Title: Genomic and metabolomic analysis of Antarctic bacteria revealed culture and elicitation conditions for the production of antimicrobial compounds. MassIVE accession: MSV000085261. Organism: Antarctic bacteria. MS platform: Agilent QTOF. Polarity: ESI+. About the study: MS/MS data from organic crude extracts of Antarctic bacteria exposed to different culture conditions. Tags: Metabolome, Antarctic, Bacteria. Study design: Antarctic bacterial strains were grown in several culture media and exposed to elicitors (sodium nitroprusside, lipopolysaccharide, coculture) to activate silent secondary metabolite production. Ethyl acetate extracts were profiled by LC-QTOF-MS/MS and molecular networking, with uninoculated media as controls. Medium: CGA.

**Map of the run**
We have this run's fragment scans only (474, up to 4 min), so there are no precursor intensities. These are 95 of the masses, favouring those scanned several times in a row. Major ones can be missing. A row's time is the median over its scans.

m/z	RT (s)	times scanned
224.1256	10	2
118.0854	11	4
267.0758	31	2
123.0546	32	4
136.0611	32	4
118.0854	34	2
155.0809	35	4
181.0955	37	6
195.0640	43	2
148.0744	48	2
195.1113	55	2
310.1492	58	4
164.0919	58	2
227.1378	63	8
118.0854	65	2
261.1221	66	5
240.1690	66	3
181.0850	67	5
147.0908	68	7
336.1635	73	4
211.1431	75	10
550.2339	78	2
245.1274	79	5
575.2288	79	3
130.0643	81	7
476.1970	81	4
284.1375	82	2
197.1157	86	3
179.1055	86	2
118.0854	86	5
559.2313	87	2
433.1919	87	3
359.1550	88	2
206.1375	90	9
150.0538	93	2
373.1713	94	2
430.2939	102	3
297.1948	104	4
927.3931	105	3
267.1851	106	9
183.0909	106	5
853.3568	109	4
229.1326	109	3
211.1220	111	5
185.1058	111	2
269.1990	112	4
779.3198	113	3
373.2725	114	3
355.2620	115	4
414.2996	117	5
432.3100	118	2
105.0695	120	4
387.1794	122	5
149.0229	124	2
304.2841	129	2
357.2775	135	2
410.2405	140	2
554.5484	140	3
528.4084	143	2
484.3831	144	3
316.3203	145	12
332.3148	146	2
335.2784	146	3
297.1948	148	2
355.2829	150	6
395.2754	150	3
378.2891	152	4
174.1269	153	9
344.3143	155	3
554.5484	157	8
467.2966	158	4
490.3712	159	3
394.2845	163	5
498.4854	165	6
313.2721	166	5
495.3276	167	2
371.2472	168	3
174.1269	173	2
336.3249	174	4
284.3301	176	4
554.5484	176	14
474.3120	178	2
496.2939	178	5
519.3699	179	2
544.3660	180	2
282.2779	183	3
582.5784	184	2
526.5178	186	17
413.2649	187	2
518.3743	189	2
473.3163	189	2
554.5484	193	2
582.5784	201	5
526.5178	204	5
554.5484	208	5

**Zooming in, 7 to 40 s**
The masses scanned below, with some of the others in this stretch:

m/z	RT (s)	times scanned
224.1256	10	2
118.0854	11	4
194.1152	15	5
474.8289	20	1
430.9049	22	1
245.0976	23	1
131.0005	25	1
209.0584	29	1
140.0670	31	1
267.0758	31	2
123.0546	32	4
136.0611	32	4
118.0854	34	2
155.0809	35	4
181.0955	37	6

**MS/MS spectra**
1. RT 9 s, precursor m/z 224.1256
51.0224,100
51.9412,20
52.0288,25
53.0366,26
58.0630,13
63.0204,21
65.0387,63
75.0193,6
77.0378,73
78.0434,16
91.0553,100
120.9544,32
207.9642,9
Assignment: Best ion formula, uncertain: C12H18NO3+. This scan alone may not settle the call.
Assigned peaks:
m/z 51.0224 C4H3+
m/z 65.0387 C5H5+
m/z 77.0378 C6H5+
m/z 91.0553 C7H7+

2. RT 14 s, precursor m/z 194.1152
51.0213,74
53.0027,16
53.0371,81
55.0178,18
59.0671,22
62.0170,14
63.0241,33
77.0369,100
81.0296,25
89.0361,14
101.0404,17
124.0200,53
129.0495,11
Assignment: Best ion formula, uncertain: C11H16NO2+.
Assigned peaks:
m/z 51.0213 C4H3+
m/z 53.0027 C3HO+
m/z 53.0371 C4H5+
m/z 55.0178 C3H3O+
m/z 63.0241 C5H3+
m/z 77.0369 C6H5+

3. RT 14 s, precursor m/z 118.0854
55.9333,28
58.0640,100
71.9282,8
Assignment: The ion is C5H12NO2+.
Assigned peaks:
m/z 58.0640 C3H8N+ (loss of C2H4O2)

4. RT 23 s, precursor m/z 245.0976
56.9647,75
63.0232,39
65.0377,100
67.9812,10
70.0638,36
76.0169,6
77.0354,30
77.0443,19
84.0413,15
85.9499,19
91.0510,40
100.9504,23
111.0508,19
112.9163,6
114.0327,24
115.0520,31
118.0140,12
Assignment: Low-mass fragments fit 70.0638 C4H8N+, 63.0232 C5H3+. Commonly read as 70.0638 (proline immonium), though other structures fit.

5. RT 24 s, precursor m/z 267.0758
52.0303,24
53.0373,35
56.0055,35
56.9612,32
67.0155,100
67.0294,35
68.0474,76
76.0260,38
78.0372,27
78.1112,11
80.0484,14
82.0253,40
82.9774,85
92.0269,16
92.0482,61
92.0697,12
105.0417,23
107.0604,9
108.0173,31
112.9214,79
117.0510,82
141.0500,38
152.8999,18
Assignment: Best ion formula, uncertain: C15H11N2O3+. This scan alone may not settle the call. Much of the strong signal is not assigned to this ion.

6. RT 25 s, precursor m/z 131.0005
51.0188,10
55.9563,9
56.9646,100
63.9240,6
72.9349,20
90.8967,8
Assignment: Reads as inorganic or metal-containing ion. This scan alone may not settle the call.

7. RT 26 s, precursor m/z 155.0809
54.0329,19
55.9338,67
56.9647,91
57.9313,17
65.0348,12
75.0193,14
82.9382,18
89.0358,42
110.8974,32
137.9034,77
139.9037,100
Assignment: The ion is C7H11N2O2+. This scan alone may not settle the call. Much of the strong signal is not assigned to this ion.

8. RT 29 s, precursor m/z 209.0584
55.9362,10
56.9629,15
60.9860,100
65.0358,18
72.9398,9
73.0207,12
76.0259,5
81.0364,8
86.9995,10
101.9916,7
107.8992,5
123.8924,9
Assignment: Candidate ion formulas, none certain: C6H13N2O4S+ 0.11.

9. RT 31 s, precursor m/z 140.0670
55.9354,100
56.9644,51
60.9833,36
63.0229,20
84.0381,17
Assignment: The ion is C5H11NNaO2+. Another ion of the same compound would help confirm this. Much of the strong signal is not assigned to this ion.

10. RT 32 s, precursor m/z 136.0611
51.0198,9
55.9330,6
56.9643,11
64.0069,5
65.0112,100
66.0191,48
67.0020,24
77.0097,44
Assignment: The ion is C5H6N5+. This scan alone may not settle the call. Much of the strong signal is not assigned to this ion.

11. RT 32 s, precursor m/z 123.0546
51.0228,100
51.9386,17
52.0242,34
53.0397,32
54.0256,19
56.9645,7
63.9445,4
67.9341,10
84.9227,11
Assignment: Ion C6H7N2O+, likely [M+H]+ of C6H6N2O; structure open.
Structure candidates for C6H6N2O [M+H]+, most likely first:
17% 6-oxido-7-aza-6-azoniabicyclo[3.2.1]octa-1(8),2,4-triene, [O-][NH+]1Nc2cccc1c2
4% 2-prop-2-ynyl-1H-pyrazol-5-one, C#CCn1ccc(=O)[nH]1
4% 5-methyl-8-oxa-2,7-diazabicyclo[4.2.0]octa-1,3,5-triene, Cc1ccnc2o[nH]c12
75% other
Assigned peaks:
m/z 51.0228 C4H3+ (loss of C2H4N2O)
m/z 53.0397 C4H5+ (loss of C2H2N2O)

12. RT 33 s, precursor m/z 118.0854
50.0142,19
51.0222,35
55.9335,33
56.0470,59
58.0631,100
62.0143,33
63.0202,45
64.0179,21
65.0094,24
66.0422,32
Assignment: The ion is C5H12NO2+. This scan alone may not settle the call. Much of the strong signal is not assigned to this ion.

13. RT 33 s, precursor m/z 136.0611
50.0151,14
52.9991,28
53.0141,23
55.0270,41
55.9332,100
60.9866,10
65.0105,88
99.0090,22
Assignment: The ion is C5H6N5+. This scan alone may not settle the call. Much of the strong signal is not assigned to this ion.

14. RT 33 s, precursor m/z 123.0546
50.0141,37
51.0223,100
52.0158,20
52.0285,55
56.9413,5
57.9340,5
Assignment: Ion C6H7N2O+, likely [M+H]+ of C6H6N2O; structure open. This scan alone may not settle the call.
Structure candidates for C6H6N2O [M+H]+, most likely first:
12% 1-pyridazin-3-ylethenol, C=C(O)c1cccnn1
7% 1,3-dihydro-[1,2]oxazolo[4,3-c]pyridine, c1cc2c(cn1)CON2
6% pyridine-3-carbaldehyde oxime, ON=Cc1cccnc1
5% [O-][NH+]=Cc1ccccn1
4% (NE)-N-(pyridin-2-ylmethylidene)hydroxylamine, ON=Cc1ccccn1
66% other
Assigned peaks:
m/z 51.0223 C4H3+ (loss of C2H4N2O)

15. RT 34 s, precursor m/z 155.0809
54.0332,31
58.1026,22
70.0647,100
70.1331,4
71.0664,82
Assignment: Ion C7H11N2O2+, likely [M+H]+ of C7H10N2O2; structure open.
Structure candidates for C7H10N2O2 [M+H]+, most likely first:
20% Cyclo-prolylglycine, O=C1NCC(=O)N2CCCC12
5% cyanomethyl pyrrolidine-2-carboxylate, N#CCOC(=O)C1CCCN1
75% other
Assigned peaks:
m/z 54.0332 C3H4N+
m/z 70.0647 C4H8N+ (loss of C3H3NO2)

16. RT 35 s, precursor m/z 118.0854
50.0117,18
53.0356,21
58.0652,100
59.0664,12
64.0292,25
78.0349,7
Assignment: Best ion formula, uncertain: C5H12NO2+.
Assigned peaks:
m/z 58.0652 C3H8N+ (loss of C2H4O2)

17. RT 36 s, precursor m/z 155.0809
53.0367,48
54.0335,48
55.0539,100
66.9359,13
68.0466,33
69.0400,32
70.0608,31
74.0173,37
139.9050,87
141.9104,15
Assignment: Ion C7H11N2O2+, likely [M+H]+ of C7H10N2O2; structure open. Much of the strong signal is not assigned to this ion.

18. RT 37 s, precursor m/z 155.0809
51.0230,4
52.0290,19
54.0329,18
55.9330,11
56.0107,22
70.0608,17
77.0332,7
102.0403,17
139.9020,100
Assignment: Best ion formula, uncertain: C7H11N2O2+. Much of the strong signal is not assigned to this ion.

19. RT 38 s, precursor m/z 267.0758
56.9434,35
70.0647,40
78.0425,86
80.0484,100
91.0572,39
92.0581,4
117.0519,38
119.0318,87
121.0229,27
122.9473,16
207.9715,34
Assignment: Best ion formula, uncertain: C15H11N2O3+. This scan alone may not settle the call. Much of the strong signal is not assigned to this ion.

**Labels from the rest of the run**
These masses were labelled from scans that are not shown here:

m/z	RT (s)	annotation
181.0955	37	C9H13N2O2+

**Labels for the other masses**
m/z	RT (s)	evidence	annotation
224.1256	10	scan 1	tentatively C12H18NO3+
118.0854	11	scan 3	C5H12NO2+
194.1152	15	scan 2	tentatively C11H16NO2+
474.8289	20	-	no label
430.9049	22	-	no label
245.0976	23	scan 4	no label
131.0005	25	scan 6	probably an inorganic or metal-containing ion
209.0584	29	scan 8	no label
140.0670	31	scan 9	probably C5H11NNaO2+ (the spectrum may be mixed)
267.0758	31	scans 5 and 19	tentatively C15H11N2O3+ (the spectrum may be mixed)
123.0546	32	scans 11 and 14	probably C6H6N2O [M+H]+
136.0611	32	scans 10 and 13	probably C5H6N5+ (the spectrum may be mixed)
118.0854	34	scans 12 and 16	probably C5H12NO2+ (the spectrum may be mixed)
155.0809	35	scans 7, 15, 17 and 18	probably C7H10N2O2 [M+H]+